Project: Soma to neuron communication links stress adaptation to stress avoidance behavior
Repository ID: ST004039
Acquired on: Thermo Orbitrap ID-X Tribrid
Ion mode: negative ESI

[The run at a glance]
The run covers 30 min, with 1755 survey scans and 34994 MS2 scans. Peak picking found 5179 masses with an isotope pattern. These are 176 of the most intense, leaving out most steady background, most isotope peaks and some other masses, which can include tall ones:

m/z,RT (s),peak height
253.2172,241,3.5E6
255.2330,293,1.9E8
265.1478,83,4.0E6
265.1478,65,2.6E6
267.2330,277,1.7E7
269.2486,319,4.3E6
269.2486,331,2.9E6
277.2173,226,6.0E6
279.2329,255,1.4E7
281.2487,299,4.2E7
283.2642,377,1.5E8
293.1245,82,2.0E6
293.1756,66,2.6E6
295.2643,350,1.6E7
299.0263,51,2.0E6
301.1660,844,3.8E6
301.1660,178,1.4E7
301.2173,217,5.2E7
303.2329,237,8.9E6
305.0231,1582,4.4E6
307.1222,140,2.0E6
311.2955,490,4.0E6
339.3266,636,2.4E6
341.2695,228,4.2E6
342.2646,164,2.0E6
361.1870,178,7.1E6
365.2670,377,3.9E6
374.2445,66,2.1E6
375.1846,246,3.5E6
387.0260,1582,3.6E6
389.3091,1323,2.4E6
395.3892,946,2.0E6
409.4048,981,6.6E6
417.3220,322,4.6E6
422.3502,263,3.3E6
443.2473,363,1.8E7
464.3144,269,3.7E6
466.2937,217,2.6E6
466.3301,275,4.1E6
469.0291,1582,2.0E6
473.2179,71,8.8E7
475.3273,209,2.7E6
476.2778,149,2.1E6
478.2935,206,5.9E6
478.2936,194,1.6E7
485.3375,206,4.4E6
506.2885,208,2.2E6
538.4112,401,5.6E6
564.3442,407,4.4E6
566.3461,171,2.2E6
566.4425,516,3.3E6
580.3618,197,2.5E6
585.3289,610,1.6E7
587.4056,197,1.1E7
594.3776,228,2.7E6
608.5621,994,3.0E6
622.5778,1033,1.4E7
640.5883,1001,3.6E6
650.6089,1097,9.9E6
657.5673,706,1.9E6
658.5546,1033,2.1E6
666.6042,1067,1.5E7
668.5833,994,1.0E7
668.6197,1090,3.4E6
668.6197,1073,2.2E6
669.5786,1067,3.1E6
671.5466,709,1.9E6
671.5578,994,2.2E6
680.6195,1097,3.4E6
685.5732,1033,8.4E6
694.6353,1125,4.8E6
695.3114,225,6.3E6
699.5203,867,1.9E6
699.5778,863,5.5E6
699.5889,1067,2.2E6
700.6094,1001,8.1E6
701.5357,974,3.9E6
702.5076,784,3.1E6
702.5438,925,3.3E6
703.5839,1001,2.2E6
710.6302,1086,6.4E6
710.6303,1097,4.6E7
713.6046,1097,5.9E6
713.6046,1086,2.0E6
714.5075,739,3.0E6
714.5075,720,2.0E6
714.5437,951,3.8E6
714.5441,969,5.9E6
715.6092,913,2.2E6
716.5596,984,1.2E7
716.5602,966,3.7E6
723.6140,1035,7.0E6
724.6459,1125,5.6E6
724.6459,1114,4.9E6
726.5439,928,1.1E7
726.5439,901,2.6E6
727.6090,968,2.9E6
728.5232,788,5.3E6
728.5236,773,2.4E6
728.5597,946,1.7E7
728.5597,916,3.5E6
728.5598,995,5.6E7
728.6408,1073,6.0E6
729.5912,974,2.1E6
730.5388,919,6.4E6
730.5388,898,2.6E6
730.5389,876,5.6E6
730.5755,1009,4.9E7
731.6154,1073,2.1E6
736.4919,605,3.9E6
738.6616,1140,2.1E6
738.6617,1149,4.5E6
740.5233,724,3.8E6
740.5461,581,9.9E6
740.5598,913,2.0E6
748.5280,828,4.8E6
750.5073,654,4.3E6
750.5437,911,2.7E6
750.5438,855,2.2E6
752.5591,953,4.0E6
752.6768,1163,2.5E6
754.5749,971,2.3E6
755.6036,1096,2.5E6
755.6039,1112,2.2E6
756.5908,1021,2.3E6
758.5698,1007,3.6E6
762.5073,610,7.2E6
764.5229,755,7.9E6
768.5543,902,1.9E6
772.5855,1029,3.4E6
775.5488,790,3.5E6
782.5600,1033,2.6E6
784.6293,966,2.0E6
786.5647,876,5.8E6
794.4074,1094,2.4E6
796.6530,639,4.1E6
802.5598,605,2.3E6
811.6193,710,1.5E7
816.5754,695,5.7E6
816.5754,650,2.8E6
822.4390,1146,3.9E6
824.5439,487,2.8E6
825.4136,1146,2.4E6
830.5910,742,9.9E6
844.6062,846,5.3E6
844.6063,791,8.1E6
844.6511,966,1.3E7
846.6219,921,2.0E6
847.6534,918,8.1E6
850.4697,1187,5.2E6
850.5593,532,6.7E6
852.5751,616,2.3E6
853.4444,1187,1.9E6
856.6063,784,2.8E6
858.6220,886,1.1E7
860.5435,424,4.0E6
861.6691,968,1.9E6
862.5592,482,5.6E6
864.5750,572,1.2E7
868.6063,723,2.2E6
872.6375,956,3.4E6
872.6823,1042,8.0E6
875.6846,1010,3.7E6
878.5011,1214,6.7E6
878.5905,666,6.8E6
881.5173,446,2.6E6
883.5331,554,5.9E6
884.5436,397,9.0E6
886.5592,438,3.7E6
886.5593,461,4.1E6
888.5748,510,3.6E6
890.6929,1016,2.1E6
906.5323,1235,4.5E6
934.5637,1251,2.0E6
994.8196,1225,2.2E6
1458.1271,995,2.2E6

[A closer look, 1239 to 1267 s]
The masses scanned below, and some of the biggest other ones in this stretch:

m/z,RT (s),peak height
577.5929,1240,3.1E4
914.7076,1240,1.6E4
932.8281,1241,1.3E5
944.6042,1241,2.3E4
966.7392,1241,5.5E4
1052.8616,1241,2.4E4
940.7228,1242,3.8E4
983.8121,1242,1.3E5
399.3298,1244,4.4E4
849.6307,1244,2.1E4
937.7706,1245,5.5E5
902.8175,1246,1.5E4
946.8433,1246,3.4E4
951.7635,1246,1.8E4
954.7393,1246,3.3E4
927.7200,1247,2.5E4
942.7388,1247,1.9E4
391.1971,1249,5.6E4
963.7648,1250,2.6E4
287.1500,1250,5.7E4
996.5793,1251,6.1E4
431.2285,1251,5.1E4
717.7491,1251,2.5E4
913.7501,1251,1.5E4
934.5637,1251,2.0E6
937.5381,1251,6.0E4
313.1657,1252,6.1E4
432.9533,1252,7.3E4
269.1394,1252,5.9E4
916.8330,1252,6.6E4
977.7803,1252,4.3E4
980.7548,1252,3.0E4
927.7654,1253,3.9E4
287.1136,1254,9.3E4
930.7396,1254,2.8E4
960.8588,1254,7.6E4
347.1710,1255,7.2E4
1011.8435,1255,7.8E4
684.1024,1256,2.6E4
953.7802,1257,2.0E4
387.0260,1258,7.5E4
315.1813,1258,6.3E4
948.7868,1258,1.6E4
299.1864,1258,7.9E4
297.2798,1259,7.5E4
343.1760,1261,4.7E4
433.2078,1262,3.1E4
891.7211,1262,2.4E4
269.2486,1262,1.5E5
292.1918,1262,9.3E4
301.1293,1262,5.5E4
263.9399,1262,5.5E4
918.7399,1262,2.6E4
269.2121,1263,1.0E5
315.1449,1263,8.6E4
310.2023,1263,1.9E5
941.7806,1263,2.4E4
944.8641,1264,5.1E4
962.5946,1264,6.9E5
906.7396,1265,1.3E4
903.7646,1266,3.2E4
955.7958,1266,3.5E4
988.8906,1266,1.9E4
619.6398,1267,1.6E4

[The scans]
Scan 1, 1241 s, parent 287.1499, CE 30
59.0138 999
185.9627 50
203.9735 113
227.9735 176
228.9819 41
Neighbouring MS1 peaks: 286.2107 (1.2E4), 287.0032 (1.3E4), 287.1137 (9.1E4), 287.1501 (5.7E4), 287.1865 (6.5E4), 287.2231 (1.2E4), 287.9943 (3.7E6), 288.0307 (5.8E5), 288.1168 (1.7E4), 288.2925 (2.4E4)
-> Ion formula probably C14H23O6-. The spectrum may be mixed.
Peak formulas, by exact mass:
  59.0138: C2H3O2-

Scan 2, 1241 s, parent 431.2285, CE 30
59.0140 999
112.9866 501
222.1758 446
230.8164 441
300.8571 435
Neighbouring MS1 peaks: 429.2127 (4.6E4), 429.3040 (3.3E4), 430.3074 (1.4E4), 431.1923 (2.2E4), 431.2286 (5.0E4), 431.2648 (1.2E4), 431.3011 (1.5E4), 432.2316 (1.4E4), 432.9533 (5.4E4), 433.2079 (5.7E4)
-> Ion formula probably C21H35O9-. A better scan would help confirm this.

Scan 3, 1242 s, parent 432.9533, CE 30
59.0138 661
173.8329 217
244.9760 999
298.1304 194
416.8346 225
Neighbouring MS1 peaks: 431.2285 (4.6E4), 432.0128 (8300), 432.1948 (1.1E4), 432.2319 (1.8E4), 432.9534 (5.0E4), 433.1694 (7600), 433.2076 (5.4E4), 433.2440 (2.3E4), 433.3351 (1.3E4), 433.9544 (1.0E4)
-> Likely inorganic or metal-containing ion. The spectrum may be mixed.

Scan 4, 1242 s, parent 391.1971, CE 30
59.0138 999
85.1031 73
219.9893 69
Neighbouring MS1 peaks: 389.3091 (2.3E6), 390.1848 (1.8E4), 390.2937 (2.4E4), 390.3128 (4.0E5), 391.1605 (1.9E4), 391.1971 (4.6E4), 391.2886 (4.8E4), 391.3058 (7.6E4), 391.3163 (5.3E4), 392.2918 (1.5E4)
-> Ion formula probably C18H31O9-. The spectrum may be mixed.
Peak formulas, by exact mass:
  85.1031: C6H13-
  59.0138: C2H3O2-

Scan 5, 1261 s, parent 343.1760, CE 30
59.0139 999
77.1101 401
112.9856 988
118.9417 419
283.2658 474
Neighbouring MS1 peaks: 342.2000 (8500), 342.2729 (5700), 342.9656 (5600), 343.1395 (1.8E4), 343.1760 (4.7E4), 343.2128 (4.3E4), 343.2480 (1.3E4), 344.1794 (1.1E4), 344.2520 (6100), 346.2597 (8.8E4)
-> Ion formula probably C17H27O7-. Much of the strong signal is not assigned to this ion. The spectrum may be mixed.

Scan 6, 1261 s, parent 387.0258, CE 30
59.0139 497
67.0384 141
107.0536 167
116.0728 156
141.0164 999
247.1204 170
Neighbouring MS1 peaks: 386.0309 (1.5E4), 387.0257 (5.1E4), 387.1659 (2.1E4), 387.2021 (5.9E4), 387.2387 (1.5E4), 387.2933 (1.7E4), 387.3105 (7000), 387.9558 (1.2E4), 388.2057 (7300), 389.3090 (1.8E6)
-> Probably not a sample metabolite as such: salt cluster ion, C10H15O10Na4-. The spectrum may be mixed.

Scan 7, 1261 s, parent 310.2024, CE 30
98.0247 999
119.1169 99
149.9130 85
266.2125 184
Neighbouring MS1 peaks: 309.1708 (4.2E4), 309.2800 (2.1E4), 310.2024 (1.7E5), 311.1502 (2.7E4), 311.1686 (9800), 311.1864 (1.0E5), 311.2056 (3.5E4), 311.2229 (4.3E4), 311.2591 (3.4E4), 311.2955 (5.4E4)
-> Ion formula probably C17H28NO4-.
Peak formulas, by exact mass:
  266.2125: C16H28NO2- loss of CO2
  98.0247: C4H4NO2-

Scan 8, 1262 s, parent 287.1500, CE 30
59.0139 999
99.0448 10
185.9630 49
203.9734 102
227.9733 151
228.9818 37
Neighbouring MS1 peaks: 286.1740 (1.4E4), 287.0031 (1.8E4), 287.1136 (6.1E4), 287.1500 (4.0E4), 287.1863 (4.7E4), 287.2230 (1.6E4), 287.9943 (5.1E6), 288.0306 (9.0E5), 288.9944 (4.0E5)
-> Ion formula probably C14H23O6-. The spectrum may be mixed.
Peak formulas, by exact mass:
  59.0139: C2H3O2-

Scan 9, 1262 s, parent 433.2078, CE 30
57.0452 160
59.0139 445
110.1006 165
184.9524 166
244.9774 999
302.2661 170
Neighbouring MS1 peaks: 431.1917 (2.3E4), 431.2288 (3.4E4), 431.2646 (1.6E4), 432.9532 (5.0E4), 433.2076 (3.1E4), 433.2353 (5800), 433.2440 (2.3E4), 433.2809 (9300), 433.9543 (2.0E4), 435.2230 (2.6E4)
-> Ion formula probably C20H33O10-. A better scan would help confirm this. Much of the strong signal is not assigned to this ion. The spectrum may be mixed.

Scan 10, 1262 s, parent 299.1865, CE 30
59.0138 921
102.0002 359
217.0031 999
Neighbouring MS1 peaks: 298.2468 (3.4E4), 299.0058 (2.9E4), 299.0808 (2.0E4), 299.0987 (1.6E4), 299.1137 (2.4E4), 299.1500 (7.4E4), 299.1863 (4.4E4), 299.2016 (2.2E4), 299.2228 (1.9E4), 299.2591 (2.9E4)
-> Ion formula probably C16H27O5-. A better scan would help confirm this. The spectrum may be mixed.

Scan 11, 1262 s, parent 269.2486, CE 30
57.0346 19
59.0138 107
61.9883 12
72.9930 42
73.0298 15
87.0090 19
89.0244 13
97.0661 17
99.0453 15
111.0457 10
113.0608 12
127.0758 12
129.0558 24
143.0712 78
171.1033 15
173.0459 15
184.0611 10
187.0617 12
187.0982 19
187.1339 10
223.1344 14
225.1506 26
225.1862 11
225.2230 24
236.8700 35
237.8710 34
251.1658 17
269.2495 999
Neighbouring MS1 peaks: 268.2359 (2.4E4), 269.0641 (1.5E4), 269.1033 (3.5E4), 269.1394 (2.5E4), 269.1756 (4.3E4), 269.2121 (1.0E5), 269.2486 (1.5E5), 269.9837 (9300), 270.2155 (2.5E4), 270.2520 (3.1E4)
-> Ion formula C17H33O2-; adduct and structure open. The spectrum may be mixed.

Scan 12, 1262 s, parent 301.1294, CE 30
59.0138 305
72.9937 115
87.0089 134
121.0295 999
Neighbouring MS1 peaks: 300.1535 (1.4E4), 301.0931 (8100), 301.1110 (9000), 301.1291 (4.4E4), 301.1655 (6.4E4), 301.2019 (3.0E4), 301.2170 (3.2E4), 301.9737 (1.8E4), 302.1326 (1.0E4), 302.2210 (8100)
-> Ion formula probably C14H21O7-. A better scan would help confirm this. The spectrum may be mixed.
Peak formulas, by exact mass:
  121.0295: C7H5O2- loss of C7H16O5
  87.0089: C3H3O3-
  72.9937: C2HO3-
  59.0138: C2H3O2-

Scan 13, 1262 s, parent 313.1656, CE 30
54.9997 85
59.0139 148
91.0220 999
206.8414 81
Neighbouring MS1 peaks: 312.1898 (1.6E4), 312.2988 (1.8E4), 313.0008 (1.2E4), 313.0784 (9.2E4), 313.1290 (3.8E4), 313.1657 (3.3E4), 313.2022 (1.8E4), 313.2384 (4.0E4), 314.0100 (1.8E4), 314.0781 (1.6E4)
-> Ion formula probably C16H25O6-. This ion alone may not settle the call. Much of the strong signal is not assigned to this ion. The spectrum may be mixed.

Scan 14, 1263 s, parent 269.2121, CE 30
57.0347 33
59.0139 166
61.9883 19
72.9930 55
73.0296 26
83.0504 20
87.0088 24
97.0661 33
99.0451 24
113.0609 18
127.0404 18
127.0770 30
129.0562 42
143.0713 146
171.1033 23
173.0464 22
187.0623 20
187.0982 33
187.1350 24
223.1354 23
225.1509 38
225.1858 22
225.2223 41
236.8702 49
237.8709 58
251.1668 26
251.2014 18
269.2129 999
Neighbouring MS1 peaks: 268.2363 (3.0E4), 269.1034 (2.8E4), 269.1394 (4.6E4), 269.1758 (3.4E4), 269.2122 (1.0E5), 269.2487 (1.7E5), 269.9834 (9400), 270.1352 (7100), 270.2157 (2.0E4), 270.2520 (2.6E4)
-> Ion formula probably C16H29O3-. The spectrum may be mixed.
Peak formulas, by exact mass:
  269.2129: C16H29O3- (precursor)
  251.2014: C16H27O2- loss of H2O
  225.2223: C15H29O- loss of CO2
  225.1858: C14H25O2- loss of C2H4O
  187.1350: C10H19O3- loss of C6H10
  171.1033: C9H15O3- loss of C7H14
  143.0713: C7H11O3- loss of C9H18
  129.0562: C6H9O3- loss of C10H20
  127.0770: C7H11O2- loss of C9H18O
  127.0404: C6H7O3- loss of C10H22
  113.0609: C6H9O2- loss of C10H20O
  99.0451: C5H7O2- loss of C11H22O
  97.0661: C6H9O- loss of C10H20O2
  87.0088: C3H3O3- loss of C13H26
  83.0504: C5H7O- loss of C11H22O2
  73.0296: C3H5O2- loss of C13H24O
  72.9930: C2HO3- loss of C14H28
  59.0139: C2H3O2-
  57.0347: C3H5O-

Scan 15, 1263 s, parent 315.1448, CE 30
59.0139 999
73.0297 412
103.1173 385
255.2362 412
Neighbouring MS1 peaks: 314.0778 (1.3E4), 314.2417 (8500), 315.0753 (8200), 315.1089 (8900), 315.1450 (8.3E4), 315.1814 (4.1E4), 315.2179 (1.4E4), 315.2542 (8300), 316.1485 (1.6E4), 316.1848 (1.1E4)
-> Ion formula probably C15H23O7-.
Peak formulas, by exact mass:
  73.0297: C3H5O2-
  59.0139: C2H3O2-

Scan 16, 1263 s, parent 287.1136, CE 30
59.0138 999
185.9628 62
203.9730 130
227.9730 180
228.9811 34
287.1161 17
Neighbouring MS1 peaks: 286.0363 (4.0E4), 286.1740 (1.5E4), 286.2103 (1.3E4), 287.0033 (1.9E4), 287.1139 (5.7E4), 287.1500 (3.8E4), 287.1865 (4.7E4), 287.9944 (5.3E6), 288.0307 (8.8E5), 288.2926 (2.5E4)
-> Ion formula probably C13H19O7-. The spectrum may be mixed.
Peak formulas, by exact mass:
  287.1161: C13H19O7- (precursor)
  59.0138: C2H3O2-

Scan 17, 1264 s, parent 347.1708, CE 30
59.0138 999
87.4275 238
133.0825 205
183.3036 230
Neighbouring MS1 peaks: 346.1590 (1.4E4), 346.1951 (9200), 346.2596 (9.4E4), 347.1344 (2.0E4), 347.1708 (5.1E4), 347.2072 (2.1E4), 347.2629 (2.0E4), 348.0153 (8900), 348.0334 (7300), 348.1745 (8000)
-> Ion formula C16H27O8-; adduct and structure open. A better scan would help confirm this. The spectrum may be mixed.
Peak formulas, by exact mass:
  59.0138: C2H3O2-

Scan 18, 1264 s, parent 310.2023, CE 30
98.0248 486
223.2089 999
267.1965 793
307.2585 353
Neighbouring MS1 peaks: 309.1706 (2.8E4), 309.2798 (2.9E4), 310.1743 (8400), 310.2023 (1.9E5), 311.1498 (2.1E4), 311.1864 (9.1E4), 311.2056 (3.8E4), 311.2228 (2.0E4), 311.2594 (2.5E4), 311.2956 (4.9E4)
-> Ion formula C17H28NO4-; adduct and structure open. A better scan would help confirm this.

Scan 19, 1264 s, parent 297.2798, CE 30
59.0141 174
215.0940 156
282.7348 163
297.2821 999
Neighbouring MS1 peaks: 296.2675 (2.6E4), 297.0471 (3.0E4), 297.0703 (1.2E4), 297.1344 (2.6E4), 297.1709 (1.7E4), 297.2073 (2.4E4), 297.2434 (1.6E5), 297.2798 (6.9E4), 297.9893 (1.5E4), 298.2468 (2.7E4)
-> Ion formula probably C19H37O2-. The spectrum may be mixed.

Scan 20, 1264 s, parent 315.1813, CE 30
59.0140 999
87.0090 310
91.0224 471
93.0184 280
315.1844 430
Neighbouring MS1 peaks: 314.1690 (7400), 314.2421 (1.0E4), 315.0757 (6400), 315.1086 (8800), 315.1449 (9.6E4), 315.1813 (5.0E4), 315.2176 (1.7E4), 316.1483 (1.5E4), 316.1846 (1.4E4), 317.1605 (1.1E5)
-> Ion formula C16H27O6-; adduct and structure open. A better scan would help confirm this. The spectrum may be mixed.
Peak formulas, by exact mass:
  315.1844: C16H27O6- (precursor)
  93.0184: C2H5O4-
  87.0090: C3H3O3-
  59.0140: C2H3O2-

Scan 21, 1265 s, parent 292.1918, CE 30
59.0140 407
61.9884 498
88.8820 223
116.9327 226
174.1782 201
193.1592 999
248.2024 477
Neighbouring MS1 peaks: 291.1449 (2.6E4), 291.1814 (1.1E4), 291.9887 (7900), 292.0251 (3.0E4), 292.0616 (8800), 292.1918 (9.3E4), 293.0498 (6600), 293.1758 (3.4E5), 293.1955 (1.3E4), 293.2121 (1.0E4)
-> Ion formula C17H26NO3-; adduct and structure open. A better scan would help confirm this.
Peak formulas, by exact mass:
  248.2024: C16H26NO- loss of CO2
  193.1592: C13H21O- loss of C4H5NO2
  59.0140: C2H3O2-

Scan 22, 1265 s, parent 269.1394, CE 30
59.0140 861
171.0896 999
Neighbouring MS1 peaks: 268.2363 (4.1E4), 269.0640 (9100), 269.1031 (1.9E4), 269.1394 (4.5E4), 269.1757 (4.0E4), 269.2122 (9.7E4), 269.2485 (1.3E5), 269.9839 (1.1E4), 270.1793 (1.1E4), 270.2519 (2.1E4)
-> Ion formula probably C14H21O5-. This ion alone may not settle the call. The spectrum may be mixed.

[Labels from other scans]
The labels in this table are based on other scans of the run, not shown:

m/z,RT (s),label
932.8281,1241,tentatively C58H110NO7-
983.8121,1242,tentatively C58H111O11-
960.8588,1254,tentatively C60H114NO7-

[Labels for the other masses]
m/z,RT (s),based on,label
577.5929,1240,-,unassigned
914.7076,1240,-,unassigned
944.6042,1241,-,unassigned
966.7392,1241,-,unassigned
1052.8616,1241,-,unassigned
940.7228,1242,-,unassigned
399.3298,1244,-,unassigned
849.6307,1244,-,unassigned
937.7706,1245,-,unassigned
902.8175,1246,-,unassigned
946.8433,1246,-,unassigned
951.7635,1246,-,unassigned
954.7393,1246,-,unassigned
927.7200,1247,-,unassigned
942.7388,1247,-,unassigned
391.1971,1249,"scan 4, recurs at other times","tentatively C18H31O9- (the spectrum may be mixed) (perhaps background, or a peak's tail)"
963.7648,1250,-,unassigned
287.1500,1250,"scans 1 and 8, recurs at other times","tentatively C14H23O6- (the spectrum may be mixed) (perhaps background, or a peak's tail)"
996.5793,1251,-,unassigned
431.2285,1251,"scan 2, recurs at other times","tentatively C21H35O9- (perhaps background, or a peak's tail)"
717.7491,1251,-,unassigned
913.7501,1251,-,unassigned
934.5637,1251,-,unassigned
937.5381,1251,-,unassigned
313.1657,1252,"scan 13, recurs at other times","tentatively C16H25O6- (the spectrum may be mixed) (perhaps background, or a peak's tail)"
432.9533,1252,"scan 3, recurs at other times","probably an inorganic or metal-containing ion (perhaps background, or a peak's tail)"
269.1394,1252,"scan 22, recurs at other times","tentatively C14H21O5- (the spectrum may be mixed) (perhaps background, or a peak's tail)"
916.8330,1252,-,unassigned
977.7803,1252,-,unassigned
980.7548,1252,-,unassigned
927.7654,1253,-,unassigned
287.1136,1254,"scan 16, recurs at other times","tentatively C13H19O7- (the spectrum may be mixed) (perhaps background, or a peak's tail)"
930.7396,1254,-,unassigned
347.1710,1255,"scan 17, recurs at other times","probably C16H27O8- (the spectrum may be mixed) (perhaps background, or a peak's tail)"
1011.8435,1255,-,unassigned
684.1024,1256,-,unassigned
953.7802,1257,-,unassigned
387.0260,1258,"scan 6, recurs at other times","probably a salt cluster ion (perhaps background, or a peak's tail)"
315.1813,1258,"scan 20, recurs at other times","probably C16H27O6- (the spectrum may be mixed) (perhaps background, or a peak's tail)"
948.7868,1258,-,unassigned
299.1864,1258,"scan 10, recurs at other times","tentatively C16H27O5- (the spectrum may be mixed) (perhaps background, or a peak's tail)"
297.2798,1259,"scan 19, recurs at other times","tentatively C19H37O2- (the spectrum may be mixed) (perhaps background, or a peak's tail)"
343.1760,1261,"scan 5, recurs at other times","tentatively C17H27O7- (the spectrum may be mixed) (perhaps background, or a peak's tail)"
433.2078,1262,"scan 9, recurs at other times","tentatively C20H33O10- (the spectrum may be mixed) (perhaps background, or a peak's tail)"
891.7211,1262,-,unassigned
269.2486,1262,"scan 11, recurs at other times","probably C17H33O2- (the spectrum may be mixed) (perhaps background, or a peak's tail)"
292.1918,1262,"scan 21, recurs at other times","probably C17H26NO3- (perhaps background, or a peak's tail)"
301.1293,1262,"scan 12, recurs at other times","tentatively C14H21O7- (the spectrum may be mixed) (perhaps background, or a peak's tail)"
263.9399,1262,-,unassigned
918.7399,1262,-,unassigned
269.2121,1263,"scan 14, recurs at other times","tentatively C16H29O3- (the spectrum may be mixed) (perhaps background, or a peak's tail)"
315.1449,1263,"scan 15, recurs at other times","tentatively C15H23O7- (perhaps background, or a peak's tail)"
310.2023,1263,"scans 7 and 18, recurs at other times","tentatively C17H28NO4- (perhaps background, or a peak's tail)"
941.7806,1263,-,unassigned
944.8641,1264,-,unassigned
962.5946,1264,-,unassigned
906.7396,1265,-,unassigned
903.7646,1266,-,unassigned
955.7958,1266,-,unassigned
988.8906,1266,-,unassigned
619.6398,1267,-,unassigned